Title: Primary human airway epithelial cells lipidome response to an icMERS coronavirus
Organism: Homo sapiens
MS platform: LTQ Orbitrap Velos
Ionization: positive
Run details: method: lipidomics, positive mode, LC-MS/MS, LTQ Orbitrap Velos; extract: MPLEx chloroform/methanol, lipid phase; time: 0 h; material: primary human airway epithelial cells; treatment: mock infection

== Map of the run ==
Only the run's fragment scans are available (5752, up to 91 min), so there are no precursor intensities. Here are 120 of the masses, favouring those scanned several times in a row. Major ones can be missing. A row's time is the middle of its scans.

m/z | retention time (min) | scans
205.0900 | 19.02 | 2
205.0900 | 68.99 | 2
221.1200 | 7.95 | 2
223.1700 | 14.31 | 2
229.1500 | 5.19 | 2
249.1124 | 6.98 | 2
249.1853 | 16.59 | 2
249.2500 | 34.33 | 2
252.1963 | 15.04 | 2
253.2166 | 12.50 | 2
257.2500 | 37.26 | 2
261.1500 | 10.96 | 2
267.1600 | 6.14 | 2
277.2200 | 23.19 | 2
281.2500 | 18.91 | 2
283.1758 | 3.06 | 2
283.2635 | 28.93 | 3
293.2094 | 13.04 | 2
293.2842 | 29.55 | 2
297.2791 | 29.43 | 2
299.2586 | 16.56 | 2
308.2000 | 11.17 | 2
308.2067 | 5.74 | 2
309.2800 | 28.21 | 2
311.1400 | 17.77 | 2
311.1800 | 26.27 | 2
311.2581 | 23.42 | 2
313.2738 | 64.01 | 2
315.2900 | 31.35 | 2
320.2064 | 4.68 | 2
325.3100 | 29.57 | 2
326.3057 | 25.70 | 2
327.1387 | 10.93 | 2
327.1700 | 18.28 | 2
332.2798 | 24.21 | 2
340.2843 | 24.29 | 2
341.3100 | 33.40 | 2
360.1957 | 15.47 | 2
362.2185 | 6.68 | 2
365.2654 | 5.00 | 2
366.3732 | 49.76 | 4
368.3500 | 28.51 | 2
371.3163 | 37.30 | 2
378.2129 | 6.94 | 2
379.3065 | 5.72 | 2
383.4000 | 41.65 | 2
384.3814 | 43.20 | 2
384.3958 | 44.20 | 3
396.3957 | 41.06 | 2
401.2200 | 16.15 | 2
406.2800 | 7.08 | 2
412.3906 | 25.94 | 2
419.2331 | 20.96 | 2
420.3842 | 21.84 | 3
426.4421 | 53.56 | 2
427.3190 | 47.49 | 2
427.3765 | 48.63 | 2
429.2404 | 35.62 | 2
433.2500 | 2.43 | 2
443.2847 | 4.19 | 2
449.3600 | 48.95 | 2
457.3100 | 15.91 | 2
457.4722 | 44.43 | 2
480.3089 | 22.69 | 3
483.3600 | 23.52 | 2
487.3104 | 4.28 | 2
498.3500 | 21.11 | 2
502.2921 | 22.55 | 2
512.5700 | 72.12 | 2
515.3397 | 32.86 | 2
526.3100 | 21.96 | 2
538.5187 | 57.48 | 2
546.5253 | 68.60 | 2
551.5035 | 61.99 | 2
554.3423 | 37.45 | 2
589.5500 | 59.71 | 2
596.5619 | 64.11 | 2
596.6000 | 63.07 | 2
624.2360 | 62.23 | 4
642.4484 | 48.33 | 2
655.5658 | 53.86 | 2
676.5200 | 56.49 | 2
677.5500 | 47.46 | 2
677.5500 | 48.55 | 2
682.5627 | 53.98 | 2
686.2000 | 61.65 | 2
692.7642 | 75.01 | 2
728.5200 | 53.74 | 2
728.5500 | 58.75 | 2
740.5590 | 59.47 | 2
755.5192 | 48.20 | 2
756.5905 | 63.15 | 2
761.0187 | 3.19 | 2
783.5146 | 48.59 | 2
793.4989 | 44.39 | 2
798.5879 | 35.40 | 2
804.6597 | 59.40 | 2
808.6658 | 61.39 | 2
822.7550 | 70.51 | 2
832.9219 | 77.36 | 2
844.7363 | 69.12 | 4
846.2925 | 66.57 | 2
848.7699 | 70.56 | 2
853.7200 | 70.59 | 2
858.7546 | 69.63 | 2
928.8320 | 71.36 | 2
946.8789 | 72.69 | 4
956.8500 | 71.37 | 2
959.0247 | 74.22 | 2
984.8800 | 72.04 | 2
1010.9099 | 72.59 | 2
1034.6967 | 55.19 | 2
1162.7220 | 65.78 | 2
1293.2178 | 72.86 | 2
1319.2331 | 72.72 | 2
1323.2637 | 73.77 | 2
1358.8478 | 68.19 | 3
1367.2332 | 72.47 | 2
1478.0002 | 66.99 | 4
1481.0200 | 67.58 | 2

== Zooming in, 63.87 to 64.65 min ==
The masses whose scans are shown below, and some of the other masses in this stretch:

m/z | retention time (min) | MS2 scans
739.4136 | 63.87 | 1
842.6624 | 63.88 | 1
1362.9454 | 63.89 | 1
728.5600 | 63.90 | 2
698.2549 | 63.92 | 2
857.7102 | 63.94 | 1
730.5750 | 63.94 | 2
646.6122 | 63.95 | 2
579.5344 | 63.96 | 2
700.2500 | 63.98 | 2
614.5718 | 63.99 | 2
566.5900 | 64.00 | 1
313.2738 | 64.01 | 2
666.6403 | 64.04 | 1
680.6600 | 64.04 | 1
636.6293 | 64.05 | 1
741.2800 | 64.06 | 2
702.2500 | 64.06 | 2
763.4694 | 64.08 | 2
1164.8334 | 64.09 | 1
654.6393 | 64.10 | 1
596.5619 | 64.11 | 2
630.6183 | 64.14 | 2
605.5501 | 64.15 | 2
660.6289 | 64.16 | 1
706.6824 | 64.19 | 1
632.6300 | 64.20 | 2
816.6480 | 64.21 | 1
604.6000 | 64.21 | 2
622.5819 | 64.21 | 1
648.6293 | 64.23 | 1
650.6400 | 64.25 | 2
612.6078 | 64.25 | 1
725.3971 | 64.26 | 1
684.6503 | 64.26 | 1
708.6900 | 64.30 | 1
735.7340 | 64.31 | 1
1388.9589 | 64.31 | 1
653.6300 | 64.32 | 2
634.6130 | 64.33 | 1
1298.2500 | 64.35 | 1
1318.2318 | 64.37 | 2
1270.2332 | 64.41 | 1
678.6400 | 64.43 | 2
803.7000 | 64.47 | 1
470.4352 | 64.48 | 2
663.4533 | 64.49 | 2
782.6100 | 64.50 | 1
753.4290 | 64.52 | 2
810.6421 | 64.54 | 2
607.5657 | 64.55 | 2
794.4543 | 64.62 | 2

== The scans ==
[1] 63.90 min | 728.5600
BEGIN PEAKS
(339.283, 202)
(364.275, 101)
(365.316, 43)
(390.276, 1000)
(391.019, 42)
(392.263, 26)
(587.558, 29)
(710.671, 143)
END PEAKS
Best ion formula, uncertain: C41H79NO7P+. Confidence 0.87.
Peak assignments:
390.276: C20H41NO4P+

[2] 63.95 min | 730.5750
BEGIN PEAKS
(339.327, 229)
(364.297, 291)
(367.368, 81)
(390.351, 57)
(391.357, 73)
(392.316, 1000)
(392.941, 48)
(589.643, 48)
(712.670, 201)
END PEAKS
Ion formula C41H81NO7P+; adduct and structure open. Confidence 0.97. Likely class: Glycerophospholipids. This scan alone may not settle the call.
Peak assignments:
339.327: C22H43O2+
364.297: C19H43NO3P+
391.357: C26H47O2+
392.316: C24H42NO3+

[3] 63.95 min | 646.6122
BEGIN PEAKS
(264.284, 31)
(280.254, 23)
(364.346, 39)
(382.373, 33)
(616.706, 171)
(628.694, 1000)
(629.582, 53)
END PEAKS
Ion formula C42H80NO3+; adduct and structure open. This scan alone may not settle the call. Much of the strong signal is not assigned to this ion.

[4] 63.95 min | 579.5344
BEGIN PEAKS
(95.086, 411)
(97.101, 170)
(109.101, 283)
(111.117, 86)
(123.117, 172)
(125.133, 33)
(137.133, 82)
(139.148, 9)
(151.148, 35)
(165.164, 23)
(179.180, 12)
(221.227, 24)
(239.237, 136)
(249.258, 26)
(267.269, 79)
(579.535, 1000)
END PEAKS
Best ion formula, uncertain: C37H71O4+.
Peak assignments:
95.086: C7H11+
97.101: C7H13+
109.101: C8H13+
111.117: C8H15+
123.117: C9H15+
125.133: C9H17+
137.133: C10H17+
151.148: C11H19+
165.164: C12H21+
221.227: C16H29+
239.237: C16H31O+
249.258: C18H33+
267.269: C18H35O+
579.535: C37H71O4+ (precursor)

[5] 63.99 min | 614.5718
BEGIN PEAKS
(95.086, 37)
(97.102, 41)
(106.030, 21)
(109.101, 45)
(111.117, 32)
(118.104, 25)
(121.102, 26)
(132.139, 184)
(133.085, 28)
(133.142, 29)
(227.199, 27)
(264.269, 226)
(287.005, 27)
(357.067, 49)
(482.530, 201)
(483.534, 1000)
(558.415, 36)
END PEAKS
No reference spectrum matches. No formula scored well. Mass differences fit C5H8O4 to 482.530. By mass alone: 132.139 C7H18NO+.

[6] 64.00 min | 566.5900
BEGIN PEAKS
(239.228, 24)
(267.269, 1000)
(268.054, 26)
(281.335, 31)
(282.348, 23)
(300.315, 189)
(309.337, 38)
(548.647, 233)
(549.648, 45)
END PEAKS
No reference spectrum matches. Tentative formulas, best first: C37H76NO2+ 0.20.

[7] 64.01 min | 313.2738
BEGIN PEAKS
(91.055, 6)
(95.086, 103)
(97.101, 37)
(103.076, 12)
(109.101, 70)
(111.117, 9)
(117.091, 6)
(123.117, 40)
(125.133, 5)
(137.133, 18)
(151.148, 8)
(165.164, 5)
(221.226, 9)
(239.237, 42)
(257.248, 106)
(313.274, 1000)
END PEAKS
Ion formula C19H37O3+; adduct and structure open. Confidence 1.00. Likely class: Glycerolipids.
Peak assignments:
91.055: C7H7+
95.086: C7H11+
97.101: C7H13+
103.076: C5H11O2+
109.101: C8H13+
111.117: C8H15+
117.091: C6H13O2+
123.117: C9H15+
125.133: C9H17+
137.133: C10H17+
151.148: C11H19+
165.164: C12H21+
221.226: C16H29+ loss of C3H8O3
239.237: C16H31O+ loss of C3H6O2
257.248: C16H33O2+ loss of C3H4O
313.274: C19H37O3+ (precursor)

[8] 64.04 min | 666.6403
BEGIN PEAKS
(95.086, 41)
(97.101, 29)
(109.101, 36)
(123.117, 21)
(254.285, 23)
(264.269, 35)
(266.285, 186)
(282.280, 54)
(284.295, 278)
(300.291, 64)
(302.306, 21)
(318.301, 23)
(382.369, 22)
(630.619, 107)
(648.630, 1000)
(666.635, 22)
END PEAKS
A weak lead: Cer 42:1;O3, C42H83NO4, [M+H]+. Confidence 0.61.
Peak assignments:
95.086: C7H11+
266.285: C18H36N+
282.280: C18H36NO+
284.295: C18H38NO+
300.291: C18H38NO2+
630.619: C42H80NO2+ loss of 2 H2O
648.630: C42H82NO3+ loss of H2O
666.635: C42H84NO4+ (precursor)

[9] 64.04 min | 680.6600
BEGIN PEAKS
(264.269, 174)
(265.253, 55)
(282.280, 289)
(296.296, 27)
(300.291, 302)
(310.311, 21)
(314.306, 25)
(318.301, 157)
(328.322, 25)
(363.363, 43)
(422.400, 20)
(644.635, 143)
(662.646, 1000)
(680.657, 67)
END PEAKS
A weak lead: Cer 43:1;O3, C43H85NO4, [M+H]+. Confidence 0.53.
Peak assignments:
264.269: C18H34N+
265.253: C18H33O+
282.280: C18H36NO+
300.291: C18H38NO2+
318.301: C18H40NO3+
363.363: C25H47O+
644.635: C43H82NO2+ loss of 2 H2O
662.646: C43H84NO3+ loss of H2O
680.657: C43H86NO4+ (precursor)

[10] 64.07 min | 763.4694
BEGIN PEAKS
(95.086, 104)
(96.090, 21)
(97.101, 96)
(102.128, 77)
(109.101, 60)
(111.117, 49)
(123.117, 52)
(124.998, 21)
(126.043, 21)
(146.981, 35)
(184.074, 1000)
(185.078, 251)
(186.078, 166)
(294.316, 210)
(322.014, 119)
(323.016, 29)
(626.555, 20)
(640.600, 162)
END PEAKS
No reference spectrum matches. No formula scored well. By mass alone: 123.117 C9H15+, 109.101 C8H13+, 102.128 C6H16N+, 97.101 C7H13+, 95.086 C7H11+.

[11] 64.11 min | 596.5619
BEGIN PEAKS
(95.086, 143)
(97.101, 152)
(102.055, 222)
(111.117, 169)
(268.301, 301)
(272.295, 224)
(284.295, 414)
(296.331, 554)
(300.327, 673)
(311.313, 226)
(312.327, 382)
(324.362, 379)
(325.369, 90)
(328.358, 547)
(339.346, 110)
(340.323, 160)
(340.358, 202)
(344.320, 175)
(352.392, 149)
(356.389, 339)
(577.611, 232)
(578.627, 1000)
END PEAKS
Best ion formula, uncertain: C37H74NO4+. Confidence 0.78.
Peak assignments:
95.086: C7H11+
97.101: C7H13+
102.055: C4H8NO2+
111.117: C8H15+
268.301: C18H38N+
272.295: C17H38NO+
284.295: C18H38NO+
296.331: C20H42N+
300.327: C19H42NO+
312.327: C20H42NO+
324.362: C22H46N+
328.358: C21H46NO+
340.323: C21H42NO2+
340.358: C22H46NO+
352.392: C24H50N+
356.389: C23H50NO+

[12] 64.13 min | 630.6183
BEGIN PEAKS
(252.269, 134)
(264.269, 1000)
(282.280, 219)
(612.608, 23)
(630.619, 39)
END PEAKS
Lipid: Cer 18:1;O2/24:1 (C42H81NO3, [M+H-H2O]+).
Peak assignments:
252.269: C17H34N+
264.269: C18H34N+
282.280: C18H36NO+
630.619: C42H80NO2+ (precursor)

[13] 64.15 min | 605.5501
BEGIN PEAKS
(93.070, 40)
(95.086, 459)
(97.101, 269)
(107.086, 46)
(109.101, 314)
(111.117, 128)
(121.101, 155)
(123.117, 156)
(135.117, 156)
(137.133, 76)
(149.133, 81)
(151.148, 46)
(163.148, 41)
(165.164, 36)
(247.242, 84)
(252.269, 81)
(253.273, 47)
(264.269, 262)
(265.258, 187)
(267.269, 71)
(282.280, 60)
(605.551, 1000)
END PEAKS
Likely formula C39H74O5 ([M+H-H2O]+, ion C39H73O4+). Confidence 0.93. Likely class: Glycerolipids.
Peak assignments:
93.070: C7H9+
95.086: C7H11+
97.101: C7H13+
107.086: C8H11+
109.101: C8H13+
111.117: C8H15+
121.101: C9H13+
123.117: C9H15+
135.117: C10H15+
137.133: C10H17+
149.133: C11H17+
151.148: C11H19+
163.148: C12H19+
165.164: C12H21+
247.242: C18H31+
267.269: C18H35O+
605.551: C39H73O4+ (precursor)

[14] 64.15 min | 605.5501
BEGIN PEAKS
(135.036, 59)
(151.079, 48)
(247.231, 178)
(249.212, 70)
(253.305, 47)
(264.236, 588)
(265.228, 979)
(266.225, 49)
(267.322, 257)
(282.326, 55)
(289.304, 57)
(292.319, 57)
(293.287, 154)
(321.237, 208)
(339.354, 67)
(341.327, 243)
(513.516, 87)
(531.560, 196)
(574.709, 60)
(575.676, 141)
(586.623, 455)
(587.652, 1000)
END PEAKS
Ion formula C39H73O4+; adduct and structure open. This scan alone may not settle the call.

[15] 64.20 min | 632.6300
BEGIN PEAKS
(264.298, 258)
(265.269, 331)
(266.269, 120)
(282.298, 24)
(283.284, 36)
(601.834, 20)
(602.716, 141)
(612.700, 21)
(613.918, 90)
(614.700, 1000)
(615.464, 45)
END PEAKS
Ion formula C42H82NO2+; adduct and structure open. This scan alone may not settle the call. Much of the strong signal is not assigned to this ion.

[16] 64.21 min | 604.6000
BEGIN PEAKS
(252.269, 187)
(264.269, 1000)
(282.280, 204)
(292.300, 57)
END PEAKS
[M+H-H2O]+ of Cer 18:1;O2/22:0, C40H79NO3 (rule-based lipid annotation).
Peak assignments:
252.269: C17H34N+
264.269: C18H34N+
282.280: C18H36NO+
292.300: C20H38N+

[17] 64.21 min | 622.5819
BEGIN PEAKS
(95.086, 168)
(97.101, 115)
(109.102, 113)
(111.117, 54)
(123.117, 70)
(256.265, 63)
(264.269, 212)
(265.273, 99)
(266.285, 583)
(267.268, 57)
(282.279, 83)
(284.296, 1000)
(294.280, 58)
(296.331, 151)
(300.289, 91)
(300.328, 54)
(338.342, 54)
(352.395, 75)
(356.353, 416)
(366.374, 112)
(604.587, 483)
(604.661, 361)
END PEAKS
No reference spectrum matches. No formula scored well. By mass alone: 123.117 C9H15+, 111.117 C8H15+, 109.102 C8H13+, 97.101 C7H13+, 95.086 C7H11+.

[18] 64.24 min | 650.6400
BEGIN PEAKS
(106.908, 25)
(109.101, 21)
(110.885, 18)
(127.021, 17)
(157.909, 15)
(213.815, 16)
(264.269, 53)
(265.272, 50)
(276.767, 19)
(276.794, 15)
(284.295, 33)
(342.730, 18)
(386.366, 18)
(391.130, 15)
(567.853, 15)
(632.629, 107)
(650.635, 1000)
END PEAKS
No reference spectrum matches. No formula scored well. Mass differences fit H2O to 632.629. By mass alone: 109.101 C8H13+.

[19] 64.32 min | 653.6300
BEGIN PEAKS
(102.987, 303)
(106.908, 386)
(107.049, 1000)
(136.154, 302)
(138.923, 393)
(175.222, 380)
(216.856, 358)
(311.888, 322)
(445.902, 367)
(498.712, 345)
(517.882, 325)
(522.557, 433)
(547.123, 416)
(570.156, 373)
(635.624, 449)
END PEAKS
Likely inorganic or metal-containing ion. Confidence 0.65.

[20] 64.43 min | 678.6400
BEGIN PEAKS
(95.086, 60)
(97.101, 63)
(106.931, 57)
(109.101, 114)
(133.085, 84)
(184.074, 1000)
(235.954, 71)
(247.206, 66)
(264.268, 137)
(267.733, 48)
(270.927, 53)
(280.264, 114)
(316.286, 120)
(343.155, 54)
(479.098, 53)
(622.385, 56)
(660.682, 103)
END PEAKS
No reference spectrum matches. No formula scored well. By mass alone: 109.101 C8H13+, 97.101 C7H13+, 95.086 C7H11+.

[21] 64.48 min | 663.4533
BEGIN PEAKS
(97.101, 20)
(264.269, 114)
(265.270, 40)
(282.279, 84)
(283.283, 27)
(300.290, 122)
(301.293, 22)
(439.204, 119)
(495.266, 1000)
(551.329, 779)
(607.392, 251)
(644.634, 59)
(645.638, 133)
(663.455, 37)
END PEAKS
Likely Tris(2,4-di-tert-butylphenyl)phosphate, CC(C)(C)c1ccc(OP(=O)(Oc2ccc(C(C)(C)C)cc2C(C)(C)C)Oc2ccc(C(C)(C)C)cc2C(C)(C)C)c(C(C)(C)C)c1 (C42H63O4P, [M+H]+). Confidence 0.78. Likely class: Organic phosphoric acids and derivatives.
Ranked candidates for C42H63O4P [M+H]+:
Tris(2,4-di-tert-butylphenyl)phosphate, CC(C)(C)c1ccc(OP(=O)(Oc2ccc(C(C)(C)C)cc2C(C)(C)C)Oc2ccc(C(C)(C)C)cc2C(C)(C)C)c(C(C)(C)C)c1: 78%
tris(3,5-ditert-butylphenyl) phosphate, CC(C)(C)c1cc(OP(=O)(Oc2cc(C(C)(C)C)cc(C(C)(C)C)c2)Oc2cc(C(C)(C)C)cc(C(C)(C)C)c2)cc(C(C)(C)C)c1: 4%
not listed: 18%
Peak assignments:
439.204: C26H32O4P+
495.266: C30H40O4P+
551.329: C34H48O4P+
607.392: C38H56O4P+ loss of C4H8
663.455: C42H64O4P+ (precursor)

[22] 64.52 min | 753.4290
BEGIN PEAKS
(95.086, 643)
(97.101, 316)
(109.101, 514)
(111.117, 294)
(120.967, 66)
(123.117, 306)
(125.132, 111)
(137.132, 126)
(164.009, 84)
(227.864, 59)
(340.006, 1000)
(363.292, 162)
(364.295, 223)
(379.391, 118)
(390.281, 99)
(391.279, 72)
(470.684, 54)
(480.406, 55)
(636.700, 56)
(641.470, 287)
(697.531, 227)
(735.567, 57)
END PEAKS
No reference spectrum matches. No formula scored well. By mass alone: 137.132 C10H17+, 125.132 C9H17+, 123.117 C9H15+, 111.117 C8H15+, 109.101 C8H13+, 97.101 C7H13+, 95.086 C7H11+.

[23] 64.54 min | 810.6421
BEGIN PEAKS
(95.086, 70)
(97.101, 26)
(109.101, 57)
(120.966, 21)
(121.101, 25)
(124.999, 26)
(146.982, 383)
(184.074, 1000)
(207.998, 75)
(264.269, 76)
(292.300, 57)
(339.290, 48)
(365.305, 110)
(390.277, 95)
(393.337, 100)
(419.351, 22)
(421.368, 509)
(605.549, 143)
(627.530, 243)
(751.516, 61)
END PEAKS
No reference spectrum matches. No formula scored well. By mass alone: 109.101 C8H13+, 95.086 C7H11+.

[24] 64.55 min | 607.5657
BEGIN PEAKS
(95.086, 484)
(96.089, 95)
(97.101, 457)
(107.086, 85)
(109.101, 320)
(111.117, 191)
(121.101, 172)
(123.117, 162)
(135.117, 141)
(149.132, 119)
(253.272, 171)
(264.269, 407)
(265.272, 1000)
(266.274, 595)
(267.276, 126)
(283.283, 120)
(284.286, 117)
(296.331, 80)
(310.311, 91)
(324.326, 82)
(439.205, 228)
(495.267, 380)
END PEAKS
Best ion formula, uncertain: C39H75O4+.

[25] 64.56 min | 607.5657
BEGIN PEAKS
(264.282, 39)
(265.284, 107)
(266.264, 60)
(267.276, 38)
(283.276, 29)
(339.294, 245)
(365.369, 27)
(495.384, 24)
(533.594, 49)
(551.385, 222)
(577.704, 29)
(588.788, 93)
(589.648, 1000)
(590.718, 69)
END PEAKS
Best ion formula, uncertain: C39H75O4+. This scan alone may not settle the call.

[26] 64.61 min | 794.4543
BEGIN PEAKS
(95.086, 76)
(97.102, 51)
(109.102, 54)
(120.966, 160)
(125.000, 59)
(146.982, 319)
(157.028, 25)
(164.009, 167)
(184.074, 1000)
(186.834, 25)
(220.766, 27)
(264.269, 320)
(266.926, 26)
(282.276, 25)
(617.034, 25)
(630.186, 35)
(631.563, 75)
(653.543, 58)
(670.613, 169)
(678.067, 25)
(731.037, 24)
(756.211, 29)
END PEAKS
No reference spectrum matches. No formula scored well. By mass alone: 109.102 C8H13+, 97.102 C7H13+, 95.086 C7H11+.

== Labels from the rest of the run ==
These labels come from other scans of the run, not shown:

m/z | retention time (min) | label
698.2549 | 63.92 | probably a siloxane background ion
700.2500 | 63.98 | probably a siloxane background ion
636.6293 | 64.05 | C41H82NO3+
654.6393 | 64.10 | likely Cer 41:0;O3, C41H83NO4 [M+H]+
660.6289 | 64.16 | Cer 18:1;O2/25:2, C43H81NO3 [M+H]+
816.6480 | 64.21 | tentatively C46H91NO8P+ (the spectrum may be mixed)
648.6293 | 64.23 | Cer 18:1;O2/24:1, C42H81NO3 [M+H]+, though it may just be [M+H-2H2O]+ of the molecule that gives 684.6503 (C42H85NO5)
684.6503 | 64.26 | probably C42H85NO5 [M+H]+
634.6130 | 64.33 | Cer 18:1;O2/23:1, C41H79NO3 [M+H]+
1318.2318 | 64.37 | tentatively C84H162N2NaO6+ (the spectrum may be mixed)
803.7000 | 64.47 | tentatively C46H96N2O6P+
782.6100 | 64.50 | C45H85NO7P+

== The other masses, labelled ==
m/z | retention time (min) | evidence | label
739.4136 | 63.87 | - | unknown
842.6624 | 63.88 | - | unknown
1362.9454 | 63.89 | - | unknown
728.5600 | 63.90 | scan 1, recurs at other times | tentatively C41H79NO7P+ (perhaps background, or a peak's tail)
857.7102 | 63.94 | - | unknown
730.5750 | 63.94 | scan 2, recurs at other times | probably C41H81NO7P+ (perhaps background, or a peak's tail)
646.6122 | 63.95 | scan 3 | probably C42H80NO3+ (the spectrum may be mixed)
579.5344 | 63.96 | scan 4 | tentatively C37H71O4+
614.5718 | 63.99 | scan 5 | unknown
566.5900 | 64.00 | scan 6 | unknown
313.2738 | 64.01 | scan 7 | C19H37O3+
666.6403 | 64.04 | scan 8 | tentatively Cer 42:1;O3, C42H83NO4 [M+H]+
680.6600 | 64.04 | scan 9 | tentatively Cer 43:1;O3, C43H85NO4 [M+H]+
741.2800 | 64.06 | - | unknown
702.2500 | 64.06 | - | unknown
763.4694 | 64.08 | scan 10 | unknown
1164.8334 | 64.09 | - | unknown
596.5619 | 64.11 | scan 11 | tentatively C37H74NO4+
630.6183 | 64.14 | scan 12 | Cer 18:1;O2/24:1, C42H81NO3 [M+H-H2O]+
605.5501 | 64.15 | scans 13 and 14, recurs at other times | probably C39H74O5 [M+H-H2O]+ (perhaps background, or a peak's tail)
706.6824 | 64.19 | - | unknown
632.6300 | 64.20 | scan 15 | probably C42H82NO2+ (the spectrum may be mixed)
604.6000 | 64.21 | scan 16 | Cer 18:1;O2/22:0, C40H79NO3 [M+H-H2O]+
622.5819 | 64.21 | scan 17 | unknown
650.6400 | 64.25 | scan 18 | unknown
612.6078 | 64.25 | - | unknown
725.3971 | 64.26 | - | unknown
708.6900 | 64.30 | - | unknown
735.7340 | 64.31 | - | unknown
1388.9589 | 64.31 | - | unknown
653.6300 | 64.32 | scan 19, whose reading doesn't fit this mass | unknown
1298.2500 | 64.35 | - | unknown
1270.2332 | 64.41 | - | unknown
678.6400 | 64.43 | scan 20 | unknown
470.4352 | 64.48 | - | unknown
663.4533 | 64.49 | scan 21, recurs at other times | likely Tris(2,4-di-tert-butylphenyl)phosphate, C42H63O4P [M+H]+, usually a lab contaminant (perhaps background, or a peak's tail)
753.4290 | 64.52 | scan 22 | unknown
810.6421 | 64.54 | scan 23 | unknown
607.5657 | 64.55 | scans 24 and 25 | tentatively C39H75O4+
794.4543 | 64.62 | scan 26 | unknown